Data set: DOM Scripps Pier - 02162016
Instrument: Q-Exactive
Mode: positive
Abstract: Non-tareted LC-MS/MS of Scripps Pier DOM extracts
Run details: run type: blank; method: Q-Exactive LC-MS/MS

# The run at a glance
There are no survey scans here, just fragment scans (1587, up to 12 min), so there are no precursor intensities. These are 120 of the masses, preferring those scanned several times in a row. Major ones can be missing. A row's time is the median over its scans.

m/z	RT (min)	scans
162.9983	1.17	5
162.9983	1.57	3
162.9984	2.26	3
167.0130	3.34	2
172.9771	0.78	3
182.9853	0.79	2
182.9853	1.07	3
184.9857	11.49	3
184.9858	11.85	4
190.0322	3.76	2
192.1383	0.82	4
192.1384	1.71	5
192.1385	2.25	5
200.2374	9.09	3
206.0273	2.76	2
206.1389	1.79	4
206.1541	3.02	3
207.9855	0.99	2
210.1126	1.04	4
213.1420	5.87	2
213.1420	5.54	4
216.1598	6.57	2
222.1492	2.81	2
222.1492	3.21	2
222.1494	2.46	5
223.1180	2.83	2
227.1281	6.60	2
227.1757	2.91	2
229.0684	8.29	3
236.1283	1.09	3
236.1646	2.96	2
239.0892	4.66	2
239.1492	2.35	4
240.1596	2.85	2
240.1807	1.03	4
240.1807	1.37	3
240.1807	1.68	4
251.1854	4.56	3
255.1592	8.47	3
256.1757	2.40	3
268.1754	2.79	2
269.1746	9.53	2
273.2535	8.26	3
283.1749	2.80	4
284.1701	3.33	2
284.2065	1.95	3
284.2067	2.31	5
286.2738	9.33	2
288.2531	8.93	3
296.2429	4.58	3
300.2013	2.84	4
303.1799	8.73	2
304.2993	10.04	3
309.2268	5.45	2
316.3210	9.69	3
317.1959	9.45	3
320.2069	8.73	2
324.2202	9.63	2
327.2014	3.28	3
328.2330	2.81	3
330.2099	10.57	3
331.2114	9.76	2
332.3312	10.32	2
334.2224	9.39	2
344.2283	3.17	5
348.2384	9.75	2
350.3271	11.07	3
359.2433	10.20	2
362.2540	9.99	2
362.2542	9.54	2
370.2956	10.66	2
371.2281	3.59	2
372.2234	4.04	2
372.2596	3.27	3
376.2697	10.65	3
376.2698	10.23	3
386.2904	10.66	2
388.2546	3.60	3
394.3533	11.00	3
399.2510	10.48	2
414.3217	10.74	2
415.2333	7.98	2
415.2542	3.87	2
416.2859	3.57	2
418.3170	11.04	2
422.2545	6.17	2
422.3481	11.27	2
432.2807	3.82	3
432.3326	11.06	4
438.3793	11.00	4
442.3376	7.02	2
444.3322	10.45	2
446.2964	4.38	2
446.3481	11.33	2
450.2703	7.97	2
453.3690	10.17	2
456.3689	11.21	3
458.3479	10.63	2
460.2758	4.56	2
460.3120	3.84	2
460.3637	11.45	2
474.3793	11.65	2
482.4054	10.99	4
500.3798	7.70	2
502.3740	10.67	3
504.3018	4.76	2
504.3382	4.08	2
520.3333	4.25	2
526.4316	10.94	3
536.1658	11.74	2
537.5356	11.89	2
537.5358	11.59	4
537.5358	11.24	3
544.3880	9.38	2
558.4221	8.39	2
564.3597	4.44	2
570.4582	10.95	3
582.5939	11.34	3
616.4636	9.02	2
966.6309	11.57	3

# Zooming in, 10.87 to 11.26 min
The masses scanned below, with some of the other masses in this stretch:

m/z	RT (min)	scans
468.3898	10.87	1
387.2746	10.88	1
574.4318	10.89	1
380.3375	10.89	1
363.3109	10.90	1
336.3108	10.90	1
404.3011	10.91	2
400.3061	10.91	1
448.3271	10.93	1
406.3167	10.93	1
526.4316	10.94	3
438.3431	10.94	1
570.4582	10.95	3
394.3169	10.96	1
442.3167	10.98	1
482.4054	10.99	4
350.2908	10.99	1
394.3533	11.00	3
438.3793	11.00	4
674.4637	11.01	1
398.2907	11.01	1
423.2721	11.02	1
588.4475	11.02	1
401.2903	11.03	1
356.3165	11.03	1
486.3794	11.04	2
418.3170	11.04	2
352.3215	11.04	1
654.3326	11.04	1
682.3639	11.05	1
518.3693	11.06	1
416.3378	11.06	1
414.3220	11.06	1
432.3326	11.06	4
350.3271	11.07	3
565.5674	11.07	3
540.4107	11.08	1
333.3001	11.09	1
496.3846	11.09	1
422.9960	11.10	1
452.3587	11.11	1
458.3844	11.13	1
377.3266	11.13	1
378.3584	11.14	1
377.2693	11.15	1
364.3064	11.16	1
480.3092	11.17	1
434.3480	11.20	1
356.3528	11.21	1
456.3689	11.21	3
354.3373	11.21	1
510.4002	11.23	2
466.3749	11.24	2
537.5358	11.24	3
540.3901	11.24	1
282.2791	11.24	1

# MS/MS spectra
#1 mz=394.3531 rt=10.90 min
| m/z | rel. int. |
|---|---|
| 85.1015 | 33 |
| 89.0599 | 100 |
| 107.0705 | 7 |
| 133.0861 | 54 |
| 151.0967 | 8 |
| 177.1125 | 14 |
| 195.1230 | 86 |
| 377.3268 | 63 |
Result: Ion C21H48NO5+, likely [M+NH4]+ of C21H44O5; structure open. Estimated probability 0.94.
Chance of each structure for C21H44O5 [M+NH4]+: 0.13 2-[2-[2-(2-tridecoxyethoxy)ethoxy]ethoxy]ethanol, CCCCCCCCCCCCCOCCOCCOCCOCCO; 0.06 2-[2-[2-(2-tridecan-7-yloxyethoxy)ethoxy]ethoxy]ethanol, CCCCCCC(CCCCCC)OCCOCCOCCOCCO; 0.04 CCCCCCCCCCCC(C)OCCOCCOCCOCCO (in silico); 0.77 not listed
Fragment ions: m/z 85.1015 C6H13+; m/z 107.0705 C4H11O3+; m/z 151.0967 C6H15O4+; m/z 195.1230 C8H19O5+ (C13H29N lost); m/z 377.3268 C21H45O5+ (NH3 lost)

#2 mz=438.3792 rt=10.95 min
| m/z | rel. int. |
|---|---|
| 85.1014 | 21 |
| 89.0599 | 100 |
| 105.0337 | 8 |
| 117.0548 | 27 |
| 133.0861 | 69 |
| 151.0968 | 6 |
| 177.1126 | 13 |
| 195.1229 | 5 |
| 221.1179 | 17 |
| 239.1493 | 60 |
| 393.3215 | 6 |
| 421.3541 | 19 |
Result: Ion C23H52NO6+, likely [M+NH4]+ of C23H48O6; structure open. Estimated probability 0.92.
Chance of each structure for C23H48O6 [M+NH4]+: 0.22 2-[2-[2-[2-(2-tridecoxyethoxy)ethoxy]ethoxy]ethoxy]ethanol, CCCCCCCCCCCCCOCCOCCOCCOCCOCCO; 0.05 CCCCCCCCCCCC(C)OCCOCCOCCOCCOCCO (in silico); 0.73 not listed
Fragment ions: m/z 85.1014 C6H13+; m/z 105.0337 C7H5O+; m/z 117.0548 C5H9O3+; m/z 151.0968 C6H15O4+; m/z 195.1229 C8H19O5+; m/z 239.1493 C10H23O6+ (C13H29N lost); m/z 393.3215 C21H45O6+ (C2H7N lost); m/z 421.3541 C23H49O6+ (NH3 lost)

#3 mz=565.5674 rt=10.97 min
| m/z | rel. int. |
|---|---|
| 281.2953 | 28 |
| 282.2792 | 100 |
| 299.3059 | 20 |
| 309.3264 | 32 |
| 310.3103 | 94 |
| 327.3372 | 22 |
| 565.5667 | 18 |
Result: [M+H]+ of C36H72N2O2; probably N-[2-(hexadecanoylamino)ethyl]octadecanamide, CCCCCCCCCCCCCCCCCC(=O)NCCNC(=O)CCCCCCCCCCCCCCC or a near isomer. Estimated probability 0.73. Likely class: Fatty Acyls.
Fragment ions: m/z 281.2953 C18H37N2+; m/z 282.2792 C18H36NO+; m/z 299.3059 C18H39N2O+; m/z 309.3264 C20H41N2+; m/z 310.3103 C20H40NO+; m/z 327.3372 C20H43N2O+; m/z 565.5667 precursor

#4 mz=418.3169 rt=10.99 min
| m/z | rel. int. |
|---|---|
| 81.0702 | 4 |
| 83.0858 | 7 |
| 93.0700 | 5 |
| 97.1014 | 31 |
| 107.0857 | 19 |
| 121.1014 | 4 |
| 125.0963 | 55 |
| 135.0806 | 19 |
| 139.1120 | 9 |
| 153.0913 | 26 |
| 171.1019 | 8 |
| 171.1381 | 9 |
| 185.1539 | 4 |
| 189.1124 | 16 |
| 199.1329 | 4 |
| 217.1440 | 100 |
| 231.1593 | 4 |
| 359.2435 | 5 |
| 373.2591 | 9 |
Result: Ion C22H44NO6+, likely [M+NH4]+ of C22H40O6; structure open. Estimated probability 0.97. Likely class: Fatty Acyls.
Fragment ions: m/z 81.0702 C6H9+; m/z 83.0858 C6H11+; m/z 93.0700 C7H9+; m/z 97.1014 C7H13+; m/z 107.0857 C8H11+; m/z 121.1014 C9H13+; m/z 125.0963 C8H13O+; m/z 135.0806 C9H11O+; m/z 139.1120 C9H15O+; m/z 153.0913 C9H13O2+; m/z 171.1019 C9H15O3+; m/z 171.1381 C10H19O2+; m/z 185.1539 C11H21O2+; m/z 189.1124 C9H17O4+; m/z 199.1329 C11H19O3+; m/z 217.1440 C11H21O4+; m/z 231.1593 C12H23O4+ (C10H21NO2 lost); m/z 359.2435 C19H35O6+ (C3H9N lost); m/z 373.2591 C20H37O6+ (C2H7N lost)

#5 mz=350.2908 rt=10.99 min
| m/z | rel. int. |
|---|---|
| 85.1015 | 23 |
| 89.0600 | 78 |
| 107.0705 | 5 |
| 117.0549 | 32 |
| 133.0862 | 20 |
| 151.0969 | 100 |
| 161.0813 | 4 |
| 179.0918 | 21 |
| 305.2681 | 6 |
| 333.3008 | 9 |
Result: Ion C18H40NO5+, likely [M+NH4]+ of C18H36O5; structure open. Estimated probability 0.96. Likely class: Carboxylic acids and derivatives.
Chance of each structure for C18H36O5 [M+NH4]+: 0.08 CCCCCCCCCCCOCCOCCOCC(=O)OC (in silico); 0.04 CCCCCCCCCCCOCCOCCOCCOC=O (in silico); 0.88 not listed
Fragment ions: m/z 85.1015 C6H13+; m/z 107.0705 C4H11O3+; m/z 117.0549 C5H9O3+; m/z 151.0969 C6H15O4+ (C12H25NO lost); m/z 161.0813 C7H13O4+; m/z 179.0918 C7H15O5+ (C11H25N lost); m/z 305.2681 C17H37O4+ (CH3NO lost)

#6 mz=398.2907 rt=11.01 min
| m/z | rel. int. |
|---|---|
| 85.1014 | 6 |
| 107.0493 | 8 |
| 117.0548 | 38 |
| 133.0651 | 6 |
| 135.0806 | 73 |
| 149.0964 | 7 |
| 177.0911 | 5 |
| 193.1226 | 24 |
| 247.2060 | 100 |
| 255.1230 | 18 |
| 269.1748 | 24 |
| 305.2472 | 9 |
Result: Ion C22H40NO5+, likely [M+NH4]+ of C22H36O5; structure open. Estimated probability 0.99. Likely class: Benzene and substituted derivatives.
Fragment ions: m/z 85.1014 C6H13+; m/z 107.0493 C7H7O+; m/z 117.0548 C5H9O3+; m/z 133.0651 C9H9O+; m/z 135.0806 C9H11O+; m/z 149.0964 C10H13O+; m/z 177.0911 C11H13O2+; m/z 193.1226 C12H17O2+; m/z 247.2060 C17H27O+ (C5H13NO4 lost); m/z 255.1230 C13H19O5+ (C9H21N lost); m/z 269.1748 C15H25O4+ (C7H15NO lost); m/z 305.2472 C20H33O2+ (C2H7NO3 lost)

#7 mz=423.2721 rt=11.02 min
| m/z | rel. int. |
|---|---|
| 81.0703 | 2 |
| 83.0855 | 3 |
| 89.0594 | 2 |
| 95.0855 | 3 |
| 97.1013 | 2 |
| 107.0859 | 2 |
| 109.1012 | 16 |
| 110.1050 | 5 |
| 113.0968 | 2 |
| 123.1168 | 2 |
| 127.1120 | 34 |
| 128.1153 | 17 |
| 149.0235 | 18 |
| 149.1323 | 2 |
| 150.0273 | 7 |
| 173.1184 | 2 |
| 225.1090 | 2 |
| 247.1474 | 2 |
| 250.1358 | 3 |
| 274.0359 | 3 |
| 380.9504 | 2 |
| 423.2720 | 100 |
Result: Elutes with scan 4, and the two masses fit one molecule, C22H40O6, as [M+NH4]+ there and [M+Na]+ here. That would make the ion C22H40NaO6+.
Fragment ions: m/z 81.0703 C6H9+; m/z 83.0855 C6H11+; m/z 95.0855 C7H11+; m/z 97.1013 C7H13+; m/z 107.0859 C8H11+; m/z 109.1012 C8H13+; m/z 113.0968 C7H13O+; m/z 123.1168 C9H15+; m/z 127.1120 C8H15O+; m/z 149.0235 C8H5O3+; m/z 149.1323 C11H17+; m/z 173.1184 C9H17O3+; m/z 423.2720 precursor

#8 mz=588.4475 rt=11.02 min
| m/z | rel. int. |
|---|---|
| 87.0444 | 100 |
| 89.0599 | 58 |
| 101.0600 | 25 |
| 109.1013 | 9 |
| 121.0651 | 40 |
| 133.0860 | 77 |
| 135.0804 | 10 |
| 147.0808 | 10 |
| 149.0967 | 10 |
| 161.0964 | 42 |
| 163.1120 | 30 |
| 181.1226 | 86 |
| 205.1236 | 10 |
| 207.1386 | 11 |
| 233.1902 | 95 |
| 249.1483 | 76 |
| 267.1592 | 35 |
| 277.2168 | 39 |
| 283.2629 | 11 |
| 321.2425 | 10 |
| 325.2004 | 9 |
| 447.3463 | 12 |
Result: Ion C32H62NO8+, likely [M+NH4]+ of C32H58O8; structure open. Estimated probability 0.96.
Chance of each structure for C32H58O8 [M+NH4]+: 0.06 CCCCOCCOCCOCCOCCOCCOCCOCCOc1ccc(C(C)(C)CC(C)(C)C)cc1 (in silico); 0.04 CCCCCCCCc1ccc(OCCOCCOCCOCCOCCOCCOCCOCCCC)cc1; 0.04 CCCCCCCCCCCCc1ccc(OCCOCCOCCOCCOCCOCCOCCO)cc1; 0.86 not listed
Fragment ions: m/z 87.0444 C4H7O2+; m/z 101.0600 C5H9O2+; m/z 109.1013 C8H13+; m/z 121.0651 C8H9O+; m/z 135.0804 C9H11O+; m/z 147.0808 C10H11O+; m/z 149.0967 C10H13O+; m/z 161.0964 C11H13O+; m/z 163.1120 C11H15O+; m/z 181.1226 C11H17O2+; m/z 205.1236 C13H17O2+; m/z 207.1386 C13H19O2+; m/z 233.1902 C16H25O+; m/z 249.1483 C15H21O3+; m/z 267.1592 C15H23O4+; m/z 277.2168 C18H29O2+; m/z 283.2629 C18H35O2+; m/z 321.2425 C20H33O3+

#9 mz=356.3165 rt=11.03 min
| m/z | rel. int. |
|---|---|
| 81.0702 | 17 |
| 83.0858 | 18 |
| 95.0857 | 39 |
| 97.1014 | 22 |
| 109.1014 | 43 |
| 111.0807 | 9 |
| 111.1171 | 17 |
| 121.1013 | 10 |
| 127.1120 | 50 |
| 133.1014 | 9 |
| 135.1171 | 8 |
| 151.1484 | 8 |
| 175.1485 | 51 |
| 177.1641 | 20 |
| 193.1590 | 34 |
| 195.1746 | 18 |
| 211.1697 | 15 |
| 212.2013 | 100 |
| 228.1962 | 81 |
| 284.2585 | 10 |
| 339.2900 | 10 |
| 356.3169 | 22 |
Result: Ion formula C21H42NO3+; adduct and structure open. Estimated probability 0.94.
Fragment ions: m/z 81.0702 C6H9+; m/z 83.0858 C6H11+; m/z 95.0857 C7H11+; m/z 97.1014 C7H13+; m/z 109.1014 C8H13+; m/z 111.0807 C7H11O+; m/z 111.1171 C8H15+; m/z 121.1013 C9H13+; m/z 127.1120 C8H15O+; m/z 133.1014 C10H13+; m/z 135.1171 C10H15+; m/z 151.1484 C11H19+; m/z 175.1485 C13H19+; m/z 177.1641 C13H21+; m/z 193.1590 C13H21O+; m/z 195.1746 C13H23O+ (C8H19NO2 lost); m/z 211.1697 C13H23O2+ (C8H19NO lost); m/z 212.2013 C13H26NO+ (C8H16O2 lost); m/z 228.1962 C13H26NO2+ (C8H16O lost); m/z 284.2585 C17H34NO2+ (C4H8O lost); m/z 339.2900 C21H39O3+ (NH3 lost); m/z 356.3169 precursor

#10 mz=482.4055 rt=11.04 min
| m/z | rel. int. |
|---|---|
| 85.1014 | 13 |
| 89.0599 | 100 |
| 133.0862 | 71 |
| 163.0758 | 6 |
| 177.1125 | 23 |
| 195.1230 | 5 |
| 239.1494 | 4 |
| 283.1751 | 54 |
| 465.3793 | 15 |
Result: Ion C25H56NO7+, likely [M+NH4]+ of C25H52O7; structure open. Estimated probability 0.87. Likely class: Organooxygen compounds.
Chance of each structure for C25H52O7 [M+NH4]+: 0.27 CCCCCCCCCCCCCOCCOCCOCCOCCOCCOCCO; 0.08 CCCCCCCCCCCC(C)OCCOCCOCCOCCOCCOCCO (in silico); 0.65 not listed
Fragment ions: m/z 85.1014 C6H13+; m/z 163.0758 C10H11O2+; m/z 195.1230 C8H19O5+; m/z 239.1494 C10H23O6+; m/z 283.1751 C12H27O7+ (C13H29N lost); m/z 465.3793 C25H53O7+ (NH3 lost)

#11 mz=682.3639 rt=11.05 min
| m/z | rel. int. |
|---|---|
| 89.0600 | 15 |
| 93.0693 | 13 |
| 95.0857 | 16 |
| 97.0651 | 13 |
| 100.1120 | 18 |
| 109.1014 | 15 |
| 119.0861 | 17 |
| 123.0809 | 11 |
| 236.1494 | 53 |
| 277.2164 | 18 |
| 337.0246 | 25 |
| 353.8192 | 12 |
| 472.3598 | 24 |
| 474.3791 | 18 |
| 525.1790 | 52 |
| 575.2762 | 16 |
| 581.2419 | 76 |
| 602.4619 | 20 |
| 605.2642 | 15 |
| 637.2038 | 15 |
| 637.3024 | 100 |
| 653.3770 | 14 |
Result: Fragments with one fitting formula: 123.0809 C8H11O+, 119.0861 C9H11+, 109.1014 C8H13+, 100.1120 C6H14N+, 97.0651 C6H9O+, 95.0857 C7H11+, 89.0600 C4H9O2+. Commonly read as 89.0600 (polyethylene glycol unit), though other structures fit. No formula scored well. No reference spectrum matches.

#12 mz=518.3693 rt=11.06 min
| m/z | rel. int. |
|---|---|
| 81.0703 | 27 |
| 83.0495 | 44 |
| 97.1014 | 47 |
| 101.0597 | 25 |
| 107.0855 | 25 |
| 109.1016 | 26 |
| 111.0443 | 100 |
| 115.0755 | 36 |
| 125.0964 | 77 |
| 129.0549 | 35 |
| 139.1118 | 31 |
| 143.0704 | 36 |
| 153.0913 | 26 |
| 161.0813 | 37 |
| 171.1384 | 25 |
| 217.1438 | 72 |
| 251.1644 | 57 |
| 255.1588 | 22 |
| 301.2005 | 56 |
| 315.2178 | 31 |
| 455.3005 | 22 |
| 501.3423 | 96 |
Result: Ion C27H52NO8+, likely [M+NH4]+ of C27H48O8; structure open. Estimated probability 0.84.
Fragment ions: m/z 81.0703 C6H9+; m/z 83.0495 C5H7O+; m/z 97.1014 C7H13+; m/z 101.0597 C5H9O2+; m/z 107.0855 C8H11+; m/z 109.1016 C8H13+; m/z 111.0443 C6H7O2+; m/z 115.0755 C6H11O2+; m/z 125.0964 C8H13O+; m/z 129.0549 C6H9O3+; m/z 139.1118 C9H15O+; m/z 143.0704 C7H11O3+; m/z 153.0913 C9H13O2+; m/z 161.0813 C7H13O4+; m/z 171.1384 C10H19O2+; m/z 217.1438 C11H21O4+; m/z 251.1644 C15H23O3+; m/z 255.1588 C14H23O4+; m/z 301.2005 C16H29O5+; m/z 315.2178 C17H31O5+; m/z 455.3005 C25H43O7+; m/z 501.3423 C27H49O8+ (NH3 lost)

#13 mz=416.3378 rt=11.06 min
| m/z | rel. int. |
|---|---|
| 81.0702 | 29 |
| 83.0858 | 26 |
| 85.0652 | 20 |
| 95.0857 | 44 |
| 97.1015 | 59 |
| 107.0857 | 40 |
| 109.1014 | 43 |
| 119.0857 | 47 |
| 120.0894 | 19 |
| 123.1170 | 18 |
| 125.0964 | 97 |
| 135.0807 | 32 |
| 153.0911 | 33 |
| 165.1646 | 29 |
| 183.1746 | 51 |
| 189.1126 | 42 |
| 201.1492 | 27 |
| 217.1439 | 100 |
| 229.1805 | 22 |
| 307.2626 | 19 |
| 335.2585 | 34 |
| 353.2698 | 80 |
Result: Ion formula C23H46NO5+; adduct and structure open. Estimated probability 0.96.
Fragment ions: m/z 81.0702 C6H9+; m/z 83.0858 C6H11+; m/z 85.0652 C5H9O+; m/z 95.0857 C7H11+; m/z 97.1015 C7H13+; m/z 107.0857 C8H11+; m/z 109.1014 C8H13+; m/z 119.0857 C9H11+; m/z 123.1170 C9H15+; m/z 125.0964 C8H13O+; m/z 135.0807 C9H11O+; m/z 153.0911 C9H13O2+; m/z 165.1646 C12H21+; m/z 183.1746 C12H23O+; m/z 189.1126 C9H17O4+; m/z 201.1492 C11H21O3+; m/z 217.1439 C11H21O4+ (C12H25NO lost); m/z 229.1805 C13H25O3+ (C10H21NO2 lost); m/z 307.2626 C20H35O2+; m/z 335.2585 C21H35O3+; m/z 353.2698 C21H37O4+

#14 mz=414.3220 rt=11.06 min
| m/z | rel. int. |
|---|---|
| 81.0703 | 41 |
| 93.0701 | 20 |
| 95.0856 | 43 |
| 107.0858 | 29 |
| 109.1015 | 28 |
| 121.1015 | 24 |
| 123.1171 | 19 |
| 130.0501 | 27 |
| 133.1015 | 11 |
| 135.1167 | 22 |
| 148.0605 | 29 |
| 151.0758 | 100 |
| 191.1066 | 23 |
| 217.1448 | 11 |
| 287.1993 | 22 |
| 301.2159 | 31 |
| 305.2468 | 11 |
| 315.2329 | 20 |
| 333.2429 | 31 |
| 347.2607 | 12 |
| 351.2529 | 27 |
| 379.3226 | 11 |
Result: Best ion formula, uncertain: C23H44NO5+. Estimated probability 0.84.
Fragment ions: m/z 81.0703 C6H9+; m/z 93.0701 C7H9+; m/z 95.0856 C7H11+; m/z 107.0858 C8H11+; m/z 109.1015 C8H13+; m/z 121.1015 C9H13+; m/z 123.1171 C9H15+; m/z 133.1015 C10H13+; m/z 135.1167 C10H15+; m/z 151.0758 C9H11O2+; m/z 191.1066 C12H15O2+; m/z 217.1448 C11H21O4+ (C12H23NO lost); m/z 301.2159 C20H29O2+; m/z 315.2329 C21H31O2+; m/z 333.2429 C21H33O3+; m/z 351.2529 C21H35O4+

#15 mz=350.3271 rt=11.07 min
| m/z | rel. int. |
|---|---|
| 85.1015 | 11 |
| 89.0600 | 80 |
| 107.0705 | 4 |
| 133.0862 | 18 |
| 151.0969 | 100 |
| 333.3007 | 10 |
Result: [M+NH4]+ of C19H40O4; a weak lead is 2-[2-(2-tridecoxyethoxy)ethoxy]ethanol, CCCCCCCCCCCCCOCCOCCOCCO or something close to it. Estimated probability 0.57.
Fragment ions: m/z 85.1015 C6H13+; m/z 107.0705 C4H11O3+; m/z 151.0969 C6H15O4+ (C13H29N lost); m/z 333.3007 C19H41O4+ (NH3 lost)

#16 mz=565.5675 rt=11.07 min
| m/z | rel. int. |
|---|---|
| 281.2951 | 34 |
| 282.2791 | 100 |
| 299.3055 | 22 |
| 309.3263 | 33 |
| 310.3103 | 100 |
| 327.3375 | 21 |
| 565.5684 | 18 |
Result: [M+H]+ of C36H72N2O2; probably N-[2-(hexadecanoylamino)ethyl]octadecanamide, CCCCCCCCCCCCCCCCCC(=O)NCCNC(=O)CCCCCCCCCCCCCCC or a near isomer. Estimated probability 0.73. Likely class: Fatty Acyls.
Fragment ions: m/z 281.2951 C18H37N2+; m/z 282.2791 C18H36NO+; m/z 299.3055 C18H39N2O+; m/z 309.3263 C20H41N2+; m/z 310.3103 C20H40NO+; m/z 327.3375 C20H43N2O+; m/z 565.5684 precursor

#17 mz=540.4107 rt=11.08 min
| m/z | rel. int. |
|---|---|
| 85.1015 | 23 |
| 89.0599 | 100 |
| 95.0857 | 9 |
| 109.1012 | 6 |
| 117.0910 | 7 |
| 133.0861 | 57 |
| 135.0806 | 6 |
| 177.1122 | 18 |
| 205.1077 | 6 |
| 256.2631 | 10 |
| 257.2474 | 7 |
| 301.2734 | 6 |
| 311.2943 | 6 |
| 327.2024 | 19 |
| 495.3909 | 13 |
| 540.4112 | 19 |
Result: Ion C27H58NO9+, likely [M+NH4]+ of C27H54O9; structure open. Estimated probability 0.94. Likely class: Carboxylic acids and derivatives.
Fragment ions: m/z 85.1015 C6H13+; m/z 89.0599 C4H9O2+; m/z 95.0857 C7H11+; m/z 109.1012 C8H13+; m/z 117.0910 C6H13O2+; m/z 133.0861 C6H13O3+; m/z 135.0806 C9H11O+; m/z 177.1122 C8H17O4+; m/z 205.1077 C9H17O5+; m/z 256.2631 C16H34NO+; m/z 257.2474 C16H33O2+; m/z 301.2734 C18H37O3+; m/z 327.2024 C14H31O8+; m/z 495.3909 C26H55O8+ (CH3NO lost); m/z 540.4112 precursor

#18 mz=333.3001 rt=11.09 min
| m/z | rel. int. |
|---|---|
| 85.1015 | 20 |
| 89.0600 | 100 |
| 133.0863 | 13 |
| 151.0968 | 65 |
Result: Elutes with scan 15, and the two masses fit one molecule, C19H40O4, as [M+NH4]+ there and [M+H]+ here. [M+H]+ of C19H40O4; a weak lead is 2-[2-(2-tridecoxyethoxy)ethoxy]ethanol, CCCCCCCCCCCCCOCCOCCOCCO or something close to it. Estimated probability 0.61. Likely class: Organooxygen compounds.
Fragment ions: m/z 85.1015 C6H13+; m/z 151.0968 C6H15O4+ (C13H26 lost)

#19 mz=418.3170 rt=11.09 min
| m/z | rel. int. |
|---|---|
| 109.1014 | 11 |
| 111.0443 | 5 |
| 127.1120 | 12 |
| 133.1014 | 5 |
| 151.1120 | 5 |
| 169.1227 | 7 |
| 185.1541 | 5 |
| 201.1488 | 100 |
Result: Best ion formula, uncertain: C22H44NO6+. Estimated probability 0.81.
Fragment ions: m/z 109.1014 C8H13+; m/z 111.0443 C6H7O2+; m/z 127.1120 C8H15O+; m/z 133.1014 C10H13+; m/z 151.1120 C10H15O+; m/z 169.1227 C10H17O2+; m/z 185.1541 C11H21O2+; m/z 201.1488 C11H21O3+

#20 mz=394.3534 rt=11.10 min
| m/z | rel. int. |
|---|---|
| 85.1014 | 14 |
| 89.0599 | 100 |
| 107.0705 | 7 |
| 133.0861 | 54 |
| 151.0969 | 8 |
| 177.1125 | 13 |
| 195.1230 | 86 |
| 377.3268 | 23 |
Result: Ion C21H48NO5+, likely [M+NH4]+ of C21H44O5; structure open. Estimated probability 0.97. Likely class: Organooxygen compounds.
Chance of each structure for C21H44O5 [M+NH4]+: 0.13 2-[2-[2-(2-tridecoxyethoxy)ethoxy]ethoxy]ethanol, CCCCCCCCCCCCCOCCOCCOCCOCCO; 0.06 2-[2-[2-(2-tridecan-7-yloxyethoxy)ethoxy]ethoxy]ethanol, CCCCCCC(CCCCCC)OCCOCCOCCOCCO; 0.04 CCCCCCCCCCCC(C)OCCOCCOCCOCCO (in silico); 0.77 not listed
Fragment ions: m/z 85.1014 C6H13+; m/z 107.0705 C4H11O3+; m/z 151.0969 C6H15O4+; m/z 195.1230 C8H19O5+ (C13H29N lost); m/z 377.3268 C21H45O5+ (NH3 lost)

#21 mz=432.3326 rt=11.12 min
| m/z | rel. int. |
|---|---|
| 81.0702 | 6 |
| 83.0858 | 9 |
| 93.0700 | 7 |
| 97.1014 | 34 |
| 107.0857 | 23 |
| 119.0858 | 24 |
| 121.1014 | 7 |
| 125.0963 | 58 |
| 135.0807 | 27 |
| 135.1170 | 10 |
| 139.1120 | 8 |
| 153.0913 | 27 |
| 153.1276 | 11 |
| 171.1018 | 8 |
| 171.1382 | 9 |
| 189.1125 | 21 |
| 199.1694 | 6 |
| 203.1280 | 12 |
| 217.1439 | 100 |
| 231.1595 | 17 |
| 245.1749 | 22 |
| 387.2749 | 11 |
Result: Ion formula C23H46NO6+; adduct and structure open. Estimated probability 0.94. Likely class: Fatty Acyls.
Fragment ions: m/z 81.0702 C6H9+; m/z 83.0858 C6H11+; m/z 93.0700 C7H9+; m/z 97.1014 C7H13+; m/z 107.0857 C8H11+; m/z 119.0858 C9H11+; m/z 121.1014 C9H13+; m/z 125.0963 C8H13O+; m/z 135.0807 C9H11O+; m/z 135.1170 C10H15+; m/z 139.1120 C9H15O+; m/z 153.0913 C9H13O2+; m/z 153.1276 C10H17O+; m/z 171.1018 C9H15O3+; m/z 171.1382 C10H19O2+; m/z 189.1125 C9H17O4+; m/z 199.1694 C12H23O2+; m/z 203.1280 C10H19O4+; m/z 217.1439 C11H21O4+; m/z 231.1595 C12H23O4+; m/z 245.1749 C13H25O4+ (C10H21NO2 lost); m/z 387.2749 C21H39O6+ (C2H7N lost)

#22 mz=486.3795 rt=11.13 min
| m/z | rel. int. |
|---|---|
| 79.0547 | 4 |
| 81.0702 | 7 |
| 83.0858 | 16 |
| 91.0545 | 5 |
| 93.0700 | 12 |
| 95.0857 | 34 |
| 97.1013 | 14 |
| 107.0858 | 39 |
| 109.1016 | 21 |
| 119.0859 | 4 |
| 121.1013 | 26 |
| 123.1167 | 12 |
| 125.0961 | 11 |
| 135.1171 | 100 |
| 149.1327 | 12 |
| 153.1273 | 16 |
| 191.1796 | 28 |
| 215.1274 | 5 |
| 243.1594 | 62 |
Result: Best ion formula, uncertain: C27H52NO6+. Estimated probability 0.85.
Fragment ions: m/z 79.0547 C6H7+; m/z 81.0702 C6H9+; m/z 83.0858 C6H11+; m/z 91.0545 C7H7+; m/z 93.0700 C7H9+; m/z 95.0857 C7H11+; m/z 97.1013 C7H13+; m/z 107.0858 C8H11+; m/z 109.1016 C8H13+; m/z 119.0859 C9H11+; m/z 121.1013 C9H13+; m/z 123.1167 C9H15+; m/z 125.0961 C8H13O+; m/z 135.1171 C10H15+; m/z 149.1327 C11H17+; m/z 153.1273 C10H17O+; m/z 191.1796 C14H23+; m/z 215.1274 C11H19O4+; m/z 243.1594 C13H23O4+

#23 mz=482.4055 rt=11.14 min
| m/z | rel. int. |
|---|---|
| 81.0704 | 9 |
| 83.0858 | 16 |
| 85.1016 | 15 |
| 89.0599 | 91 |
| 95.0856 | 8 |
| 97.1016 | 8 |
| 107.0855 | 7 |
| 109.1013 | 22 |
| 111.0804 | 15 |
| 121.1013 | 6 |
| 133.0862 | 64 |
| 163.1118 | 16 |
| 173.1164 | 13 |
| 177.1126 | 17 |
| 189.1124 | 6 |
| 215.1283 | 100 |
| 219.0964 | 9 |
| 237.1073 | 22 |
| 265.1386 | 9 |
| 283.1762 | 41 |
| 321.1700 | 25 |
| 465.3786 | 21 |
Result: Ion C25H56NO7+, likely [M+NH4]+ of C25H52O7; structure open. Estimated probability 0.90. Likely class: Organooxygen compounds. This scan alone may not settle the call.
Fragment ions: m/z 81.0704 C6H9+; m/z 83.0858 C6H11+; m/z 85.1016 C6H13+; m/z 95.0856 C7H11+; m/z 97.1016 C7H13+; m/z 107.0855 C8H11+; m/z 109.1013 C8H13+; m/z 111.0804 C7H11O+; m/z 121.1013 C9H13+; m/z 163.1118 C11H15O+; m/z 189.1124 C9H17O4+; m/z 215.1283 C11H19O4+; m/z 283.1762 C12H27O7+ (C13H29N lost); m/z 465.3786 C25H53O7+ (NH3 lost)

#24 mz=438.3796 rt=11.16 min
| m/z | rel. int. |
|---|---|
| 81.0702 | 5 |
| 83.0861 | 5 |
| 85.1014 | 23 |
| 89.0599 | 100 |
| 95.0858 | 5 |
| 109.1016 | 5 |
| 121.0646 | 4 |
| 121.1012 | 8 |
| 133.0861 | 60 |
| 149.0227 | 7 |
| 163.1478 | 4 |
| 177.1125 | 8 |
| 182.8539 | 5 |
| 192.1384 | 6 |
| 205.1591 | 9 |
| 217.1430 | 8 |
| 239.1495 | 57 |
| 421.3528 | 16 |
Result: Ion C23H52NO6+, likely [M+NH4]+ of C23H48O6; structure open. Estimated probability 0.95. Likely class: Organooxygen compounds.
Fragment ions: m/z 81.0702 C6H9+; m/z 83.0861 C6H11+; m/z 85.1014 C6H13+; m/z 95.0858 C7H11+; m/z 109.1016 C8H13+; m/z 121.0646 C8H9O+; m/z 121.1012 C9H13+; m/z 163.1478 C12H19+; m/z 192.1384 C12H18NO+; m/z 205.1591 C14H21O+; m/z 217.1430 C11H21O4+; m/z 239.1495 C10H23O6+ (C13H29N lost); m/z 421.3528 C23H49O6+ (NH3 lost)

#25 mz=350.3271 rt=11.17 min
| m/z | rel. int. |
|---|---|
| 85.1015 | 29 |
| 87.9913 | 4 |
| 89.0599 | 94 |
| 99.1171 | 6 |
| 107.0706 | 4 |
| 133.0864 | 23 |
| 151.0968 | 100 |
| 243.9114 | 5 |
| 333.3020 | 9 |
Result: [M+NH4]+ of C19H40O4; a weak lead is 2-[2-(2-tridecoxyethoxy)ethoxy]ethanol, CCCCCCCCCCCCCOCCOCCOCCO or something close to it. Estimated probability 0.57. Likely class: Organooxygen compounds.
Fragment ions: m/z 85.1015 C6H13+; m/z 99.1171 C7H15+; m/z 107.0706 C4H11O3+; m/z 151.0968 C6H15O4+ (C13H29N lost)

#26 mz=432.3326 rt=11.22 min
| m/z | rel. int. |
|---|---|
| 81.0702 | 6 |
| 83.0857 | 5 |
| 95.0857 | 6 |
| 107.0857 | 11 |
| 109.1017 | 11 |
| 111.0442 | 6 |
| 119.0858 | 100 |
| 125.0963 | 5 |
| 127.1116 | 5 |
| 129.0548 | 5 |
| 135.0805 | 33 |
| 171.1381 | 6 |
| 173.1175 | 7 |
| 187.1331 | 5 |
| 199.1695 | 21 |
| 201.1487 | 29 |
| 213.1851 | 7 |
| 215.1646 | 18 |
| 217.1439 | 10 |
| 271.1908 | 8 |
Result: Ion formula C23H46NO6+; adduct and structure open. Estimated probability 0.96.
Fragment ions: m/z 81.0702 C6H9+; m/z 83.0857 C6H11+; m/z 95.0857 C7H11+; m/z 107.0857 C8H11+; m/z 109.1017 C8H13+; m/z 111.0442 C6H7O2+; m/z 119.0858 C9H11+; m/z 125.0963 C8H13O+; m/z 127.1116 C8H15O+; m/z 129.0548 C6H9O3+; m/z 135.0805 C9H11O+; m/z 171.1381 C10H19O2+; m/z 173.1175 C9H17O3+; m/z 187.1331 C10H19O3+; m/z 199.1695 C12H23O2+; m/z 201.1487 C11H21O3+; m/z 213.1851 C13H25O2+; m/z 215.1646 C12H23O3+; m/z 217.1439 C11H21O4+; m/z 271.1908 C15H27O4+ (C8H19NO2 lost)

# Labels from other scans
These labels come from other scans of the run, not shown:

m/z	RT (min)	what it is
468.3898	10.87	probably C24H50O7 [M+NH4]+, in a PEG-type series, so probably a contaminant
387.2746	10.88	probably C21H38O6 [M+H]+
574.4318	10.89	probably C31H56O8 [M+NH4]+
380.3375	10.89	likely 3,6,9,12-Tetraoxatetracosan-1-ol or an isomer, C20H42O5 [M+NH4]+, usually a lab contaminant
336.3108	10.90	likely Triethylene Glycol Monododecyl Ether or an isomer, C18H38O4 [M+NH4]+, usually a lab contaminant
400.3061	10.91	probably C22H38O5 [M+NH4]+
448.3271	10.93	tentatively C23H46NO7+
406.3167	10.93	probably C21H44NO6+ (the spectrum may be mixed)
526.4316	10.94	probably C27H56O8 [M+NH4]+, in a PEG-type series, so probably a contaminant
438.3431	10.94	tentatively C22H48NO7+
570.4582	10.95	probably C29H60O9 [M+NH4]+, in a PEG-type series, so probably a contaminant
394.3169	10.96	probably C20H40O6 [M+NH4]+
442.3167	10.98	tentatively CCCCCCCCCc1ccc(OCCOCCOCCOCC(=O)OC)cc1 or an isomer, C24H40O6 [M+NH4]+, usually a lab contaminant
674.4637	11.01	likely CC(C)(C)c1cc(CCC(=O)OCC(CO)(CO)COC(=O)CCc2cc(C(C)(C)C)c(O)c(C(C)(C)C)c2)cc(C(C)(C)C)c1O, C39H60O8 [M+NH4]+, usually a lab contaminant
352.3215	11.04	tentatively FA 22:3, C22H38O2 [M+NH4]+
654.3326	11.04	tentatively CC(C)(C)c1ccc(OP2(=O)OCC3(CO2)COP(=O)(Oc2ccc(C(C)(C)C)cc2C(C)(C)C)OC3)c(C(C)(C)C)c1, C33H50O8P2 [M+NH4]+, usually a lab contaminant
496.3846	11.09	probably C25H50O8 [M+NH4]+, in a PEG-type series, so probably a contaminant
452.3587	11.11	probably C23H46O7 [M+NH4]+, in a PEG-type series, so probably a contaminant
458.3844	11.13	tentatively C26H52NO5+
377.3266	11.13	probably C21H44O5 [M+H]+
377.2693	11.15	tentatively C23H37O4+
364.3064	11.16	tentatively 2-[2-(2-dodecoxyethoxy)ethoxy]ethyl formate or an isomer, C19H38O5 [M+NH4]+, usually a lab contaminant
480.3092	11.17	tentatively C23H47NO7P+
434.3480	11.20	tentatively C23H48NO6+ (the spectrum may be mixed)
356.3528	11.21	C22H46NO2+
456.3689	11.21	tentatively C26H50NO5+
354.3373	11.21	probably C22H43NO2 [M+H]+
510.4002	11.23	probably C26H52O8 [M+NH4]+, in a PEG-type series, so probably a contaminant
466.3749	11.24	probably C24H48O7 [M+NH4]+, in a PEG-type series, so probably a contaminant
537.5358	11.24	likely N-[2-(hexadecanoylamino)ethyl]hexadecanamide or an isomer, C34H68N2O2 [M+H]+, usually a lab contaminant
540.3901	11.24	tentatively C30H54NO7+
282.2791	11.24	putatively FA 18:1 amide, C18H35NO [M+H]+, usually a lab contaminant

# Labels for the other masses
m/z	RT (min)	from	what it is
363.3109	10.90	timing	probably [M+H]+ of the molecule that gives 380.3375 (likely 3,6,9,12-Tetraoxatetracosan-1-ol or an isomer), usually a lab contaminant
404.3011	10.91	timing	probably [M+NH4]+ of the molecule that gives 387.2746 (C21H38O6)
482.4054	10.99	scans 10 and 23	probably C25H52O7 [M+NH4]+, in a PEG-type series, so probably a contaminant
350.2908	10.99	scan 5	probably C18H36O5 [M+NH4]+
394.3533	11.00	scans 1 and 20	probably C21H44O5 [M+NH4]+, in a PEG-type series, so probably a contaminant
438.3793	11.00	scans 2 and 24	probably C23H48O6 [M+NH4]+, in a PEG-type series, so probably a contaminant
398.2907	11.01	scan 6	probably C22H36O5 [M+NH4]+
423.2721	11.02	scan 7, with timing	probably [M+Na]+ of the molecule that gives 418.3170 (C22H40O6)
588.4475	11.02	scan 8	probably C32H58O8 [M+NH4]+
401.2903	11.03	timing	probably [M+H]+ of the molecule that gives 418.3170 (C22H40O6)
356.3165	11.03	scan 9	C21H42NO3+
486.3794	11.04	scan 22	tentatively C27H52NO6+
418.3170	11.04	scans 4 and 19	probably C22H40O6 [M+NH4]+
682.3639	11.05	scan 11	unlabelled
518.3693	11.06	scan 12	probably C27H48O8 [M+NH4]+
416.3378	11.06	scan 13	C23H46NO5+
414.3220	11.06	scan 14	tentatively C23H44NO5+, in a PEG-type series, so probably a contaminant
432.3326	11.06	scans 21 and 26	C23H46NO6+
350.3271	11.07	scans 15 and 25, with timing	probably [M+NH4]+ of the molecule that gives 333.3001 (tentatively 2-[2-(2-tridecoxyethoxy)ethoxy]ethanol or an isomer), usually a lab contaminant
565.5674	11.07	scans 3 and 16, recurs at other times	likely N-[2-(hexadecanoylamino)ethyl]octadecanamide or an isomer, C36H72N2O2 [M+H]+, usually a lab contaminant (perhaps background, or a peak's tail)
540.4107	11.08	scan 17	probably C27H54O9 [M+NH4]+, in a PEG-type series, so probably a contaminant
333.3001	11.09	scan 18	tentatively 2-[2-(2-tridecoxyethoxy)ethoxy]ethanol or an isomer, C19H40O4 [M+H]+, usually a lab contaminant
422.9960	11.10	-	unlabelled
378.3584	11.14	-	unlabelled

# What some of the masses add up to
- At 10.88 min, 2 masses probably come from one molecule, C21H38O6: 387.2746 [M+H]+ and 404.3011 [M+NH4]+.
- At 10.89 min, 2 masses probably come from one molecule, likely 3,6,9,12-Tetraoxatetracosan-1-ol or an isomer (C20H42O5), usually a lab contaminant: 380.3375 [M+NH4]+ and 363.3109 [M+H]+.
- At 11.04 min, 3 masses probably come from one molecule, C22H40O6: 418.3170 [M+NH4]+, 401.2903 [M+H]+ and 423.2721 [M+Na]+.
- At 11.09 min, 2 masses probably come from one molecule, tentatively 2-[2-(2-tridecoxyethoxy)ethoxy]ethanol or an isomer (C19H40O4), usually a lab contaminant: 333.3001 [M+H]+ and 350.3271 [M+NH4]+.